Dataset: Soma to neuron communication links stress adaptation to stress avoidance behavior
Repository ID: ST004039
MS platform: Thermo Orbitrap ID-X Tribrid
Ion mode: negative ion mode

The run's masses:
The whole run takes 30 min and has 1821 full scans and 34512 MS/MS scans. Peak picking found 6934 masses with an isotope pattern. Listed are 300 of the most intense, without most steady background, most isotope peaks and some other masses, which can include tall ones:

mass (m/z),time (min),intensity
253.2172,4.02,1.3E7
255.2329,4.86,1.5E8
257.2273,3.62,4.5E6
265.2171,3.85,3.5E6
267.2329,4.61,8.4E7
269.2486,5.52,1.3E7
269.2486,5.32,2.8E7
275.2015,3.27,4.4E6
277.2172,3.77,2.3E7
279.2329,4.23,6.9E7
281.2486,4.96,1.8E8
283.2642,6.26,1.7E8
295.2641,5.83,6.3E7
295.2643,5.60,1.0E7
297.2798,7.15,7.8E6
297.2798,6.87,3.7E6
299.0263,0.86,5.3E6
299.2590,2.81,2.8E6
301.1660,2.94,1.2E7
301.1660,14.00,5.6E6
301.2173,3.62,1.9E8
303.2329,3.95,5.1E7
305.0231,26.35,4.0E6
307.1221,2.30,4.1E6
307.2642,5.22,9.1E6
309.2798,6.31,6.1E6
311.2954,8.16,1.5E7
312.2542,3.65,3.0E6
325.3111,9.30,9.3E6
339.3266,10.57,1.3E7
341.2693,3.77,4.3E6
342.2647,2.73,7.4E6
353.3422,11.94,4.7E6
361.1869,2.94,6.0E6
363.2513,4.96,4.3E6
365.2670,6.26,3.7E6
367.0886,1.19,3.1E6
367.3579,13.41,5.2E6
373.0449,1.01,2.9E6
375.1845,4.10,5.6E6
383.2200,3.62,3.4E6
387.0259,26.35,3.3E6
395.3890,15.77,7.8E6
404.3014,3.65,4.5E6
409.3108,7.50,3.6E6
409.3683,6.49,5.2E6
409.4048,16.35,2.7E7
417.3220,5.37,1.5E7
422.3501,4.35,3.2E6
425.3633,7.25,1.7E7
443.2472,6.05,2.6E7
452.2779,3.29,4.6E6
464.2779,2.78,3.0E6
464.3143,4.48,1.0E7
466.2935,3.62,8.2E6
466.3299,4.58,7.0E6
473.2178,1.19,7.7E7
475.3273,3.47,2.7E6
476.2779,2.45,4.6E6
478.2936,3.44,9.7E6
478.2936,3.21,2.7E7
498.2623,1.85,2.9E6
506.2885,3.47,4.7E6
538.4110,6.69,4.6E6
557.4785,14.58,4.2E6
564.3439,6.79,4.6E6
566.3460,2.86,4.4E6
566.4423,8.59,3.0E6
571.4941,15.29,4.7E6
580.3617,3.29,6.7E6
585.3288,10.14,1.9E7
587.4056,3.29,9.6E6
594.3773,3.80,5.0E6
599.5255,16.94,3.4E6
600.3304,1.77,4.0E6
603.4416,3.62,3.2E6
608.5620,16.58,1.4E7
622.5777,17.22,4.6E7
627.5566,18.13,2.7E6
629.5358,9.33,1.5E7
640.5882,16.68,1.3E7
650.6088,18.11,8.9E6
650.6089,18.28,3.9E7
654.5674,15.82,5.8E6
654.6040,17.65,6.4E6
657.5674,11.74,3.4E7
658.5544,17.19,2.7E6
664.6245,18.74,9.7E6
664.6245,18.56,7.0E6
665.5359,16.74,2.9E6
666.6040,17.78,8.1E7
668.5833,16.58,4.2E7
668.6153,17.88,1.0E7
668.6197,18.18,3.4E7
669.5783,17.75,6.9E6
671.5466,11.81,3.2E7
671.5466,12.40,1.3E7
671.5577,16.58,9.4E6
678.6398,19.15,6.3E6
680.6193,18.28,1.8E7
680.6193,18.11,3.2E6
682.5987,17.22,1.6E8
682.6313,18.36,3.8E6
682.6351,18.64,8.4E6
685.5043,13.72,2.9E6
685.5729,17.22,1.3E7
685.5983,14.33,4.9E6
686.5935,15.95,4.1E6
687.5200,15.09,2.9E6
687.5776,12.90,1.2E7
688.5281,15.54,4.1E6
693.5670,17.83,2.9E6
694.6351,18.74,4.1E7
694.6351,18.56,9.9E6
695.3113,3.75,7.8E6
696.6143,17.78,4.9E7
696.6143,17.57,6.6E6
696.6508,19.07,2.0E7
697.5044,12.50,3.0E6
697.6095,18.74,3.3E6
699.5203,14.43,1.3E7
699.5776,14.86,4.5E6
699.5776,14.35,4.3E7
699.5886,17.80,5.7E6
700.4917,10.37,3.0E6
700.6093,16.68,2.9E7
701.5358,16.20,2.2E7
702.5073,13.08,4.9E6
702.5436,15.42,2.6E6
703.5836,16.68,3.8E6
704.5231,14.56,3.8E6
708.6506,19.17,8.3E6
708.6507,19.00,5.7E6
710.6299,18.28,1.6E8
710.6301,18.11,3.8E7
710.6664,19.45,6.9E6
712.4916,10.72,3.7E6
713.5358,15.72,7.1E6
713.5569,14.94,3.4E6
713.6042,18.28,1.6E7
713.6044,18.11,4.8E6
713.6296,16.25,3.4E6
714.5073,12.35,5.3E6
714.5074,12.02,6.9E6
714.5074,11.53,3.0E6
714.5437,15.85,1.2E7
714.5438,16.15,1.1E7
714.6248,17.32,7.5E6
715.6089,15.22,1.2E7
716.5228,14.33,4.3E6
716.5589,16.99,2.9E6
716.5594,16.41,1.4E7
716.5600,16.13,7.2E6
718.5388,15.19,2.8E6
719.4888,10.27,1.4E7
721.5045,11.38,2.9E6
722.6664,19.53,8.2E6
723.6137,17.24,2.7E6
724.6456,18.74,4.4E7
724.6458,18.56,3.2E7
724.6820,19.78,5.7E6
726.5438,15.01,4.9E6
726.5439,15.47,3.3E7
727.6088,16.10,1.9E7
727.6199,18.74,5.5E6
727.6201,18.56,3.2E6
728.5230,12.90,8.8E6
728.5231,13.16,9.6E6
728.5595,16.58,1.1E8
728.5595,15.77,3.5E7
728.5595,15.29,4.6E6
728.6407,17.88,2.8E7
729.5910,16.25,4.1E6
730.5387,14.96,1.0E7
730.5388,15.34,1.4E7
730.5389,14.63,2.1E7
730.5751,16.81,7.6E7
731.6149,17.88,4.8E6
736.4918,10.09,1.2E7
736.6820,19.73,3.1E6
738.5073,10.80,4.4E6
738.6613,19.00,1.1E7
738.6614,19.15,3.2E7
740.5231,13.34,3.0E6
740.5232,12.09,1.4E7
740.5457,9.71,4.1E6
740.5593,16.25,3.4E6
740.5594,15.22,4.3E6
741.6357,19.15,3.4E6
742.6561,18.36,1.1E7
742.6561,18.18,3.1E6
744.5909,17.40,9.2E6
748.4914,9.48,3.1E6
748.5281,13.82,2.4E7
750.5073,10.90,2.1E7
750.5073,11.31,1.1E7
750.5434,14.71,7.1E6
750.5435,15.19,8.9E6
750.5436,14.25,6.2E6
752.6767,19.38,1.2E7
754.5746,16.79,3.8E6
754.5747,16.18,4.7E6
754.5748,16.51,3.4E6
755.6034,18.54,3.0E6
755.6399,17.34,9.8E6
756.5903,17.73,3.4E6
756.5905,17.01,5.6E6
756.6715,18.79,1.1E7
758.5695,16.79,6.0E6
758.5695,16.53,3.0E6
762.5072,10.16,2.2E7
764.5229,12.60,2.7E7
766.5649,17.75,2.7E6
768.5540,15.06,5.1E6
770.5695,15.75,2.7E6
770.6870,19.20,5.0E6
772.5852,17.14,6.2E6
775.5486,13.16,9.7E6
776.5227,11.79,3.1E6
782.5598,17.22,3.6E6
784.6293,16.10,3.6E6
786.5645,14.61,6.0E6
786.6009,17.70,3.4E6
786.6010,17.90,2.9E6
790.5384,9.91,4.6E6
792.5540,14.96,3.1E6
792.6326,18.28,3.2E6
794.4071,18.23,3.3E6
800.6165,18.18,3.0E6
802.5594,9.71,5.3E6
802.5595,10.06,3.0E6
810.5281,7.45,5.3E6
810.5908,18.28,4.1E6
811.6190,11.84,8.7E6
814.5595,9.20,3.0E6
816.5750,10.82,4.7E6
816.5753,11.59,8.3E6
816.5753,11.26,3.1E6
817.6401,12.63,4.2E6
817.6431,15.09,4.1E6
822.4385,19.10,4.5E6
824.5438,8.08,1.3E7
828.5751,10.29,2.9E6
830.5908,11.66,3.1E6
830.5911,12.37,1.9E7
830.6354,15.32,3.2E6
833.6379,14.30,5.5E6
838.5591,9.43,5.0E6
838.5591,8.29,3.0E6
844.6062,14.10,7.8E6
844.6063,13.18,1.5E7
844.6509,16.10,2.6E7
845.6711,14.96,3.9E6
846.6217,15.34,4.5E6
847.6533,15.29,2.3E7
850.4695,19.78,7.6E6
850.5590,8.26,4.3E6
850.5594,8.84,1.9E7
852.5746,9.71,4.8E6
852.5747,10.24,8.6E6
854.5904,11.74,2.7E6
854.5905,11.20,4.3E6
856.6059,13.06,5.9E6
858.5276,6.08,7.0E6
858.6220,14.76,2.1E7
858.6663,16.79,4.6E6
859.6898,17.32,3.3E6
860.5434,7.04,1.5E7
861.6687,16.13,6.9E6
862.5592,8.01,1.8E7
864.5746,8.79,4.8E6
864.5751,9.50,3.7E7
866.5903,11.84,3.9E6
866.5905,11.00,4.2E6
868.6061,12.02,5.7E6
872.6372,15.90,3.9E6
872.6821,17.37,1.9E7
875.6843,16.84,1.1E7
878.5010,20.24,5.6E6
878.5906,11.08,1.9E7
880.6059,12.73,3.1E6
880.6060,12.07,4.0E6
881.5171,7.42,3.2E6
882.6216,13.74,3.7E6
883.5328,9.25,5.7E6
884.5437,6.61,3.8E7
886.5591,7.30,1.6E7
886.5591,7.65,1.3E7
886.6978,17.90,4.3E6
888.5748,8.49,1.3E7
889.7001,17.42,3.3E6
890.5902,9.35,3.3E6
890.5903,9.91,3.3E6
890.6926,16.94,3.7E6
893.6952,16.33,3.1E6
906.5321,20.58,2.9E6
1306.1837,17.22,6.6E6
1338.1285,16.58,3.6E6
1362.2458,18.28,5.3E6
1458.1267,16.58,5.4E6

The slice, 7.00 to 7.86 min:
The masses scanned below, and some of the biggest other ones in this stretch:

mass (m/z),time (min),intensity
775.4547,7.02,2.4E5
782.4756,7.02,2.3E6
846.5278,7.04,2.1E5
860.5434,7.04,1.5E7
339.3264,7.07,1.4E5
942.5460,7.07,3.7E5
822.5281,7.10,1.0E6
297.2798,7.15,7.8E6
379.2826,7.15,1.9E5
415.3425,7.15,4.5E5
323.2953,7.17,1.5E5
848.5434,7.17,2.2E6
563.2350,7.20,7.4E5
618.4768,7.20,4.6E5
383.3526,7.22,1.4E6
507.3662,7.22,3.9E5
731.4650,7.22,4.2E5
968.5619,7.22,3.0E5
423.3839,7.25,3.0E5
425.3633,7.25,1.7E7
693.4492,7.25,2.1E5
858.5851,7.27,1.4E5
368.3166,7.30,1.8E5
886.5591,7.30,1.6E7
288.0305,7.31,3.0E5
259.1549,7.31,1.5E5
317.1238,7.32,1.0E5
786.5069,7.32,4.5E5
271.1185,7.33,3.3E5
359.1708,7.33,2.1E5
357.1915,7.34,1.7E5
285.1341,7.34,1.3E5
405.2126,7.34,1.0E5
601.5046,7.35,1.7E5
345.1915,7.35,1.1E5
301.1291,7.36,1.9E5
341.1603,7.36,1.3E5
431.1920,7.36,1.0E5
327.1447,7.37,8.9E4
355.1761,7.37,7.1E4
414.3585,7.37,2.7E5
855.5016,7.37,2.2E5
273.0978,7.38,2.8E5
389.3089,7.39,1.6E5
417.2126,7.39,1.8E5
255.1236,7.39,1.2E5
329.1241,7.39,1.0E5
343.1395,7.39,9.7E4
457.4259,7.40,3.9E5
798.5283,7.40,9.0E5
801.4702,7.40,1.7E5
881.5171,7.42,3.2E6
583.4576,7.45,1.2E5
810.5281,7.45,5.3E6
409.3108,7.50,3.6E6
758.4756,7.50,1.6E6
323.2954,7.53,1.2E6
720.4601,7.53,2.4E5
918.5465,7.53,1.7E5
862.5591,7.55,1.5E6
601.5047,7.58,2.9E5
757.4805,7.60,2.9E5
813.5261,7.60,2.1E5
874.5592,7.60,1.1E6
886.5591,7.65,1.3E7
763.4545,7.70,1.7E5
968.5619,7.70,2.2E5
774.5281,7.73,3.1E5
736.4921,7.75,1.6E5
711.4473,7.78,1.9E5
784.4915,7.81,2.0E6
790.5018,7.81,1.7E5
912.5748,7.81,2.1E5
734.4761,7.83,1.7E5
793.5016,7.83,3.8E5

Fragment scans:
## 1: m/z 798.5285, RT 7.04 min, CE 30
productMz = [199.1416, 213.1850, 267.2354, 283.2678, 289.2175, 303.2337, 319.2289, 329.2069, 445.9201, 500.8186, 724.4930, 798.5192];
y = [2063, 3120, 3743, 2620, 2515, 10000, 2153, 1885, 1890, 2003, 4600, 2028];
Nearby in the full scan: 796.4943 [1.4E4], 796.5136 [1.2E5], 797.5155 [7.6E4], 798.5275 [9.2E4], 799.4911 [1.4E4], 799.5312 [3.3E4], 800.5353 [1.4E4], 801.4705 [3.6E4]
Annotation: Fragments are those of a phosphatidylcholine. Mass fits PC 13:0_20:4, C41H74NO8P, as [M+CH3COO]-.
Peaks:
- 289.2175: C19H29O2-
- 303.2337: C20H31O2-
- 724.4930: C40H71NO8P-

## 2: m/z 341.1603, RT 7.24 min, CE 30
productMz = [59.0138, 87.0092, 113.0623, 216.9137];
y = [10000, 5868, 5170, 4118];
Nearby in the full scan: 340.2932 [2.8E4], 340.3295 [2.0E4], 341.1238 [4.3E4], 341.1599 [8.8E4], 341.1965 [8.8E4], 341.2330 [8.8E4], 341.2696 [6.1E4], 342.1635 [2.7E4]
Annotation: Ion formula C17H25O7-; adduct and structure open.
Peaks:
- 59.0138: C2H3O2-
- 87.0092: C3H3O3-

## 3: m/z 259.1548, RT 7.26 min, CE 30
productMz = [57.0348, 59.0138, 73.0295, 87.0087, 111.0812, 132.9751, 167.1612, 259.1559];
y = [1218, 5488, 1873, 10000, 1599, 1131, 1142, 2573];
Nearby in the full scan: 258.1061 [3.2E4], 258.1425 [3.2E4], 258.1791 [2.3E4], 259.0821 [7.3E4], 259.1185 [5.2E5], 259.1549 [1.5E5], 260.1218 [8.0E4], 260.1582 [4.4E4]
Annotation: Ion formula C13H23O5-; adduct and structure open.
Peaks:
- 57.0348: C3H5O-
- 59.0138: C2H3O2-
- 73.0295: C3H5O2-
- 87.0087: C3H3O3-
- 111.0812: C7H11O-
- 259.1559: C13H23O5- precursor

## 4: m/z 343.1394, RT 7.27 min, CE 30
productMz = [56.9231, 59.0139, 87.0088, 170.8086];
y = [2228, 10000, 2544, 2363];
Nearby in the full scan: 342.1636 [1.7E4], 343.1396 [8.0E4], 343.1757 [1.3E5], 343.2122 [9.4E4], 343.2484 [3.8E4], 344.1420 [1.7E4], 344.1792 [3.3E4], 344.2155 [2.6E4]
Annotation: Ion formula C16H23O8-; adduct and structure open.
Peaks:
- 59.0139: C2H3O2-
- 87.0088: C3H3O3-

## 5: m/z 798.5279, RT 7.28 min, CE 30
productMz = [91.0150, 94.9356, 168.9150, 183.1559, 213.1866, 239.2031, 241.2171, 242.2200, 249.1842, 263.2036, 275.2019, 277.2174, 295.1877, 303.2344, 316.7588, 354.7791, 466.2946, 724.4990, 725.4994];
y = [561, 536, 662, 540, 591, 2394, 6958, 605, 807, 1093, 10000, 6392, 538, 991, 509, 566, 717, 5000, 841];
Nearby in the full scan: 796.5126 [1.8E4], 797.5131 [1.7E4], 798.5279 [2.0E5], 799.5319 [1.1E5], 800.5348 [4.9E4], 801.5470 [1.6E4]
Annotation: Likely formula C41H74NO8P ([M+CH3COO]-, ion C43H77NO10P-).
Peaks:
- 213.1866: C13H25O2-
- 241.2171: C15H29O2-
- 275.2019: C18H27O2-
- 277.2174: C18H29O2-
- 466.2946: C22H45NO7P-

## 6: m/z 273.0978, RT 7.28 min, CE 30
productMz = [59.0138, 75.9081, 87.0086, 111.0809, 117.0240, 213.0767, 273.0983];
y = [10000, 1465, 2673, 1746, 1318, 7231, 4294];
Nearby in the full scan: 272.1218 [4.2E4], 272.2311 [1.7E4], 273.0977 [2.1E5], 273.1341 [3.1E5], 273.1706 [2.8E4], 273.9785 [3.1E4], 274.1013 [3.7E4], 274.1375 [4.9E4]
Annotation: Ion formula C12H17O7-; adduct and structure open.
Peaks:
- 59.0138: C2H3O2-
- 87.0086: C3H3O3-
- 111.0809: C7H11O-
- 213.0767: C10H13O5-
- 273.0983: C12H17O7- precursor

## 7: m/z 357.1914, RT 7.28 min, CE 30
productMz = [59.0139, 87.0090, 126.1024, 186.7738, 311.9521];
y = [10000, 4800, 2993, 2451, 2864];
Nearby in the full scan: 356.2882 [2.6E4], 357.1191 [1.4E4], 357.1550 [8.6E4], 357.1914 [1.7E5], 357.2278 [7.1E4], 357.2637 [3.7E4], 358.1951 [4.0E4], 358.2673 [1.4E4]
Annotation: Ion formula C18H29O7-; adduct and structure open.
Peaks:
- 59.0139: C2H3O2-
- 87.0090: C3H3O3-

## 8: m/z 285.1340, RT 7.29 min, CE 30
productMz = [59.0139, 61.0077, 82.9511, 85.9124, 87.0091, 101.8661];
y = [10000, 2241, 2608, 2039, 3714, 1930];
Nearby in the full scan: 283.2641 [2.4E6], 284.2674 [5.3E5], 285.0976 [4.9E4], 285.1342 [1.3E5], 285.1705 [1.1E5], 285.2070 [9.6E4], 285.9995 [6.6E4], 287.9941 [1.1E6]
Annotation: Ion formula probably C14H21O6-. This scan alone may not settle the call. The spectrum may be mixed.
Peaks:
- 59.0139: C2H3O2-
- 87.0091: C3H3O3-

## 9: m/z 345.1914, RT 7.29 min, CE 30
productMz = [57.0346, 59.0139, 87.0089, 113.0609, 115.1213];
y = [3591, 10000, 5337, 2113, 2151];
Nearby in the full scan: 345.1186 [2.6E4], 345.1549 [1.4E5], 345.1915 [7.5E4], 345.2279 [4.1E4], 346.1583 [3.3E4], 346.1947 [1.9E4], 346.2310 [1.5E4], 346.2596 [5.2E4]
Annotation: Ion formula C17H29O7-; adduct and structure open.
Peaks:
- 57.0346: C3H5O-
- 59.0139: C2H3O2-
- 87.0089: C3H3O3-
- 113.0609: C6H9O2-

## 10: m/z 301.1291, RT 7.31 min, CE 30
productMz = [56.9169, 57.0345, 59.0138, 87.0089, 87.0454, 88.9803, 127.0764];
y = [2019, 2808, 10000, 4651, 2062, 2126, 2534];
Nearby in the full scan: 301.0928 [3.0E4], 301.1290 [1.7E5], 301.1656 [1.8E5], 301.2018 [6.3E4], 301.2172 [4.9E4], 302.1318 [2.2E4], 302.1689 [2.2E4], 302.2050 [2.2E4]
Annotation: Ion formula C14H21O7-; adduct and structure open.
Peaks:
- 57.0345: C3H5O-
- 59.0138: C2H3O2-
- 87.0089: C3H3O3-
- 87.0454: C4H7O2-
- 127.0764: C7H11O2-

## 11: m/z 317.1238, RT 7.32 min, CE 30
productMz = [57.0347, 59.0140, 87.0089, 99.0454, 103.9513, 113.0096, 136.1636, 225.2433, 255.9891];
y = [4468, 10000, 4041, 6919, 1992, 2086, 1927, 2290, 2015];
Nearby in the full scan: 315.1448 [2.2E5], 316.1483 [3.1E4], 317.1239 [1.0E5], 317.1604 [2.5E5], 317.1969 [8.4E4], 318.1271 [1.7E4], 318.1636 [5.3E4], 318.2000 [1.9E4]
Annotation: Ion formula C14H21O8-; adduct and structure open.
Peaks:
- 57.0347: C3H5O-
- 59.0140: C2H3O2-
- 87.0089: C3H3O3-
- 99.0454: C5H7O2-

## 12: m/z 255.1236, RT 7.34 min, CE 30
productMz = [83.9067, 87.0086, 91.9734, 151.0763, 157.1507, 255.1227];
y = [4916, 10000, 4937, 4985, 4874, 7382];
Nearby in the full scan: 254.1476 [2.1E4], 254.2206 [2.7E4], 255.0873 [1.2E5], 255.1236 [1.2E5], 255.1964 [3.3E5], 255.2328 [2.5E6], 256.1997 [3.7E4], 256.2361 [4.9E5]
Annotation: Ion formula probably C13H19O5-. The spectrum may be mixed.
Peaks:
- 87.0086: C3H3O3-
- 151.0763: C9H11O2-
- 255.1227: C13H19O5- precursor

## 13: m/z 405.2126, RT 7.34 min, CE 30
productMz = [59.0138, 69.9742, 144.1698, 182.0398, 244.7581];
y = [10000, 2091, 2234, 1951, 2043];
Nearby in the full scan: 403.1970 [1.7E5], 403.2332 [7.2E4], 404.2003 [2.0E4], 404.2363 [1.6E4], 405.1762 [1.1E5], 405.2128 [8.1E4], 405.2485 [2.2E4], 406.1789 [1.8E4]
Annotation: Ion formula probably C19H33O9-. The spectrum may be mixed.
Peaks:
- 59.0138: C2H3O2-

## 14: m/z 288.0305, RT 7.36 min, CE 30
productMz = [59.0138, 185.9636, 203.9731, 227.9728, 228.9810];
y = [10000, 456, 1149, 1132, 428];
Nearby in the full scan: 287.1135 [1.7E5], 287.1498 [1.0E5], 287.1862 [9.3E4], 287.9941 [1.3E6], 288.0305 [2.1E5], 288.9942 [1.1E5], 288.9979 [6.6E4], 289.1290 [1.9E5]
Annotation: Ranked ion formulas (unconfirmed): C11H12Cl2N3O2-, score 0.34. The spectrum may be mixed.

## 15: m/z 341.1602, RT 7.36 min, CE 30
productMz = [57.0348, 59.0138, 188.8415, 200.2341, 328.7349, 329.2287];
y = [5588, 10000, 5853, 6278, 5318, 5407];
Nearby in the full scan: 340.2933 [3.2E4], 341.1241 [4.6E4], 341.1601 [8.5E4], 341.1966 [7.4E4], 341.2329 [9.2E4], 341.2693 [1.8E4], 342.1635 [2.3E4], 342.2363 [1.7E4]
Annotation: Ion formula probably C17H25O7-. The spectrum may be mixed.

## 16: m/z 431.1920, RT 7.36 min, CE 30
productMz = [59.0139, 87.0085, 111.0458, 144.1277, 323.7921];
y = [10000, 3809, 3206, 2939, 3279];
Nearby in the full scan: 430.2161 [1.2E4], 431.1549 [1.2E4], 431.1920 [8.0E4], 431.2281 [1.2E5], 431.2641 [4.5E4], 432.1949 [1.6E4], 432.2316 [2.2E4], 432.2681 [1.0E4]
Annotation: Ion formula probably C20H31O10-. The spectrum may be mixed.
Peaks:
- 59.0139: C2H3O2-
- 87.0085: C3H3O3-
- 111.0458: C6H7O2-

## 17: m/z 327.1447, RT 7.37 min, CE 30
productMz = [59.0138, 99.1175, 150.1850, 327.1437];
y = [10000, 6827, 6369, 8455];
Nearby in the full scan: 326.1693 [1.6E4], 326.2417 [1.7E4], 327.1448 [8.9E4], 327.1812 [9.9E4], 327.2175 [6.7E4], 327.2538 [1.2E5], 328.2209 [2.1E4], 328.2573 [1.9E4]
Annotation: Ion formula C16H23O7-; adduct and structure open. This scan alone may not settle the call. The spectrum may be mixed.
Peaks:
- 59.0138: C2H3O2-
- 99.1175: C7H15-
- 327.1437: C16H23O7- precursor

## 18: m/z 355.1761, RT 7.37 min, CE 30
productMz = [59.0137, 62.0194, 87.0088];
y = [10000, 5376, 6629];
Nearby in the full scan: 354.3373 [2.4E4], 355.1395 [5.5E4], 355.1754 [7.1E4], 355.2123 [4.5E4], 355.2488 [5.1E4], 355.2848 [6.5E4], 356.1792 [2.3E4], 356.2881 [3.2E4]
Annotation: Ion formula probably C18H27O7-. This scan alone may not settle the call. The spectrum may be mixed.
Peaks:
- 59.0137: C2H3O2-
- 87.0088: C3H3O3-

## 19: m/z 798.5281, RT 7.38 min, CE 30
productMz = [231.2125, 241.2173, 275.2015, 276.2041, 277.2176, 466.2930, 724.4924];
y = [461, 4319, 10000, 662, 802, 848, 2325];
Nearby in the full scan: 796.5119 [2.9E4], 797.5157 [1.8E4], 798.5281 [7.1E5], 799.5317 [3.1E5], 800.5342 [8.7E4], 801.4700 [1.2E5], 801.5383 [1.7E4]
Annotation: Lipid: PC 15:0_18:4 (C41H74NO8P, [M+CH3COO]-).
Peaks:
- 231.2125: C17H27-
- 241.2173: C15H29O2-
- 275.2015: C18H27O2-
- 277.2176: C18H29O2-
- 466.2930: C22H45NO7P-
- 724.4924: C40H71NO8P-

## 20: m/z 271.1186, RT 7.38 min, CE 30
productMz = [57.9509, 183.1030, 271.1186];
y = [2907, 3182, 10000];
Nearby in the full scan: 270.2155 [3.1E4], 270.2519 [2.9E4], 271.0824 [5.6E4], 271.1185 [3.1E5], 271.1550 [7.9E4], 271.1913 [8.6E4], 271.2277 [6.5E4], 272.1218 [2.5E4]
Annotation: Ion formula C13H19O6-; adduct and structure open. This scan alone may not settle the call.
Ranked candidates for C13H20O6 [M-H]-:
- Asperitaconic acid B, C=C(C(=O)O)C(CCCCCCOC(C)=O)C(=O)O (0.15)
- CC(=O)OC1OC2C(C)CCCC2(O)C1OC(C)=O (0.04)
- other (0.81)
Peaks:
- 183.1030: C10H15O3-
- 271.1186: C13H19O6- precursor

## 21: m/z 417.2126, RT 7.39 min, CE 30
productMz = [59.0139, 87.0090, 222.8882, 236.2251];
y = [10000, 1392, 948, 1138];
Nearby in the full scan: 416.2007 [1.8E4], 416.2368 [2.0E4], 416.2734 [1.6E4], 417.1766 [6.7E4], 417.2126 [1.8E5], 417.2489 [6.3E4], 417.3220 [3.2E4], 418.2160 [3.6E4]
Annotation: Ion formula probably C20H33O9-.
Peaks:
- 59.0139: C2H3O2-
- 87.0090: C3H3O3-

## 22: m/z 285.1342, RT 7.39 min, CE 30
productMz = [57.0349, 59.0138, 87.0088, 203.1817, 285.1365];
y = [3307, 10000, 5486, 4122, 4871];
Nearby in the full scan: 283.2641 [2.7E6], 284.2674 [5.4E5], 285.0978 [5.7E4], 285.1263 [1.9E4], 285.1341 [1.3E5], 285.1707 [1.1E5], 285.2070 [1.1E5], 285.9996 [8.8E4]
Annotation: Ion formula probably C14H21O6-. The spectrum may be mixed.
Peaks:
- 57.0349: C3H5O-
- 59.0138: C2H3O2-
- 87.0088: C3H3O3-
- 285.1365: C14H21O6- precursor

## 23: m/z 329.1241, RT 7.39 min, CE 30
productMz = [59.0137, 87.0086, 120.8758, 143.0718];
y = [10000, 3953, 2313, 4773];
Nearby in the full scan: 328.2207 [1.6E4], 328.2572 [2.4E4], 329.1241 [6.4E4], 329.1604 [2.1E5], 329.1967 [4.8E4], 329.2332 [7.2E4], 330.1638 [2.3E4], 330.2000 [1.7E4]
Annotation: Ion formula probably C15H21O8-. This scan alone may not settle the call. The spectrum may be mixed.
Peaks:
- 59.0137: C2H3O2-
- 87.0086: C3H3O3-
- 143.0718: C7H11O3-

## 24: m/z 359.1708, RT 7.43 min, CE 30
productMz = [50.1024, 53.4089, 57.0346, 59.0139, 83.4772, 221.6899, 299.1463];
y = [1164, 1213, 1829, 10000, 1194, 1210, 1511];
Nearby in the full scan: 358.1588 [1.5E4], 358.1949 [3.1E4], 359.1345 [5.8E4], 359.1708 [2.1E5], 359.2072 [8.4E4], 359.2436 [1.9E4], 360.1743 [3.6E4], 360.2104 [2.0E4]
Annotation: Ion formula C17H27O8-; adduct and structure open.
Peaks:
- 57.0346: C3H5O-
- 59.0139: C2H3O2-

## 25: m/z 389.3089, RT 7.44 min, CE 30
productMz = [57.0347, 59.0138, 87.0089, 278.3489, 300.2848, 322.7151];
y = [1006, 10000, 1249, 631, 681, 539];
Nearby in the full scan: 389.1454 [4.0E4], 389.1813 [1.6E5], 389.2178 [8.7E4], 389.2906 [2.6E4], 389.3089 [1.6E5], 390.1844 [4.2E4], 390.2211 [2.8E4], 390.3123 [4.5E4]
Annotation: Ranked ion formulas (unconfirmed): C22H45O3S-, score 0.81. The first would be C22H46O3S as [M-H]-. Under C22H45O3S-: assigned product ions: 87.0089 C3H3O3-, 59.0138 C2H3O2-, 57.0347 C3H5O-. The spectrum may be mixed.

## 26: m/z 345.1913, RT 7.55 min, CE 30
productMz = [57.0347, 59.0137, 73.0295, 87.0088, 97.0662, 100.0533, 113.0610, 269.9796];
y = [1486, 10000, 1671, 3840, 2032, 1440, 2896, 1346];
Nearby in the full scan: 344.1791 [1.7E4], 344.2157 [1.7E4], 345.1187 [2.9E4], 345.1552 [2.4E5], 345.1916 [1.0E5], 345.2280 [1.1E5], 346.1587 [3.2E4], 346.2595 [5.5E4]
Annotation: Ion formula C17H29O7-; adduct and structure open.
Peaks:
- 57.0347: C3H5O-
- 59.0137: C2H3O2-
- 73.0295: C3H5O2-
- 87.0088: C3H3O3-
- 97.0662: C6H9O-
- 113.0610: C6H9O2-

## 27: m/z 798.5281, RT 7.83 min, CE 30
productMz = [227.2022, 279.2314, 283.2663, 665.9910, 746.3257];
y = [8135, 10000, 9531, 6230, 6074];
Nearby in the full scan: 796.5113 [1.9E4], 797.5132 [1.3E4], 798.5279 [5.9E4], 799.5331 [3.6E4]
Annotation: Ion formula probably C43H77NO10P-.

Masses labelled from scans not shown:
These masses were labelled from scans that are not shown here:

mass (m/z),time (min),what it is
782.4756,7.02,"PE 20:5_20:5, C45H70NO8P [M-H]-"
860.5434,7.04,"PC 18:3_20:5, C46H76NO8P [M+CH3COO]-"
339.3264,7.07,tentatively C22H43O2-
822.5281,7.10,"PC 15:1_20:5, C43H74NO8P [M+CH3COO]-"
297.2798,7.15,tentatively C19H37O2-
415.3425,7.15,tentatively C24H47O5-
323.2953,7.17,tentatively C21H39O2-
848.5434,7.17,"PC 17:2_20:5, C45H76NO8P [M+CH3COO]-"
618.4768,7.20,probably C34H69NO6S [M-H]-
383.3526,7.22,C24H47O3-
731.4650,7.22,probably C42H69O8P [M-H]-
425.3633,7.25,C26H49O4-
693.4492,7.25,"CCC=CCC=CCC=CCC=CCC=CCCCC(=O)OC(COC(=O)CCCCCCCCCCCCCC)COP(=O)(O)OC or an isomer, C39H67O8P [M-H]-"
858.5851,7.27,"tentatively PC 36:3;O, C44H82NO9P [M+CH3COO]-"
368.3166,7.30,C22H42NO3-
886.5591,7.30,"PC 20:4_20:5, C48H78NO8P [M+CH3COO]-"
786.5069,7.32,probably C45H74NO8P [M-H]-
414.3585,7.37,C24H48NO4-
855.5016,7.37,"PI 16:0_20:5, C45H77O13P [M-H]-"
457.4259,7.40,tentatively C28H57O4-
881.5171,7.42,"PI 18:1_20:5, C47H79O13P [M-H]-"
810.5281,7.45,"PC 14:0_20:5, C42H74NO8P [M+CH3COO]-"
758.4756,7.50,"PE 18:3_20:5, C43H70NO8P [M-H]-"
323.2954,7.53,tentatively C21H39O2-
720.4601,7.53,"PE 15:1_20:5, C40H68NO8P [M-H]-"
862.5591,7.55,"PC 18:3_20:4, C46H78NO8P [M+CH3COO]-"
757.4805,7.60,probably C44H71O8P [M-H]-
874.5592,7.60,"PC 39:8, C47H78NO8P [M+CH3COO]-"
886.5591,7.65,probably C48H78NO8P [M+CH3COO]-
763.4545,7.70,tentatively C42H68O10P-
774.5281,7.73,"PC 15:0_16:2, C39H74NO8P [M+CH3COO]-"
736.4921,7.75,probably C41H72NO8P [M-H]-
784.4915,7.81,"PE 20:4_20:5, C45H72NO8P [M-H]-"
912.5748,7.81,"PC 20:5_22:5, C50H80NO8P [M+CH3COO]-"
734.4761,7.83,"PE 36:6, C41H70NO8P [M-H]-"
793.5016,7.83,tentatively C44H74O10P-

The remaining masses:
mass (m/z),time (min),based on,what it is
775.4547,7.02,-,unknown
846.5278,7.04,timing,probably [M+HCOO]- of the molecule that gives 860.5434 (PC 18:3_20:5)
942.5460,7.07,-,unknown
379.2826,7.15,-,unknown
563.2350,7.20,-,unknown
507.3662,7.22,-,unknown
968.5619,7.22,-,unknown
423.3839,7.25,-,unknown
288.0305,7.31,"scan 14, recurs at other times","unknown (perhaps background, or a peak's tail)"
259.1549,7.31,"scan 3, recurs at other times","C13H23O5- (perhaps background, or a peak's tail)"
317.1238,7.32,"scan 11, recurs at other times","C14H21O8- (perhaps background, or a peak's tail)"
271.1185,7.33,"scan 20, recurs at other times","probably C13H19O6- (perhaps background, or a peak's tail)"
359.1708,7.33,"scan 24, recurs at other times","C17H27O8- (perhaps background, or a peak's tail)"
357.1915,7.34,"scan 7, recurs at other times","C18H29O7- (perhaps background, or a peak's tail)"
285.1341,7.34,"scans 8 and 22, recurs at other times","tentatively C14H21O6- (the spectrum may be mixed) (perhaps background, or a peak's tail)"
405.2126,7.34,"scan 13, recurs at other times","tentatively C19H33O9- (the spectrum may be mixed) (perhaps background, or a peak's tail)"
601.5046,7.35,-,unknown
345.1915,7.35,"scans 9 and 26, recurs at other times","C17H29O7- (perhaps background, or a peak's tail)"
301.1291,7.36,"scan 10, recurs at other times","C14H21O7- (perhaps background, or a peak's tail)"
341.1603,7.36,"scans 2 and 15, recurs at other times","C17H25O7- (perhaps background, or a peak's tail)"
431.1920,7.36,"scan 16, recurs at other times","tentatively C20H31O10- (the spectrum may be mixed) (perhaps background, or a peak's tail)"
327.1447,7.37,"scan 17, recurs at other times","probably C16H23O7- (the spectrum may be mixed) (perhaps background, or a peak's tail)"
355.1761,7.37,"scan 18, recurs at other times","tentatively C18H27O7- (the spectrum may be mixed) (perhaps background, or a peak's tail)"
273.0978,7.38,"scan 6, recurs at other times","C12H17O7- (perhaps background, or a peak's tail)"
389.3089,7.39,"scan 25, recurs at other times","unknown (perhaps background, or a peak's tail)"
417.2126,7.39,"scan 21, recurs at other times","tentatively C20H33O9- (perhaps background, or a peak's tail)"
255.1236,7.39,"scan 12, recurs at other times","tentatively C13H19O5- (the spectrum may be mixed) (perhaps background, or a peak's tail)"
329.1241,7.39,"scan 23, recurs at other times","tentatively C15H21O8- (the spectrum may be mixed) (perhaps background, or a peak's tail)"
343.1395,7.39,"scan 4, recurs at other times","C16H23O8- (perhaps background, or a peak's tail)"
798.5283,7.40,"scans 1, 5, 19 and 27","PC 13:0_20:4, C41H74NO8P [M+CH3COO]-"
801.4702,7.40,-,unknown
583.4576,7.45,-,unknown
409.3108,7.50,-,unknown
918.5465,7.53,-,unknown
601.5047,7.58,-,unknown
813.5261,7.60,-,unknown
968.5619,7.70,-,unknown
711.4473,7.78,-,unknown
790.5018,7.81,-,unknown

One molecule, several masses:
- At 7.04 min, 2 masses probably come from one molecule, PC 18:3_20:5 (C46H76NO8P): 860.5434 [M+CH3COO]- and 846.5278 [M+HCOO]-.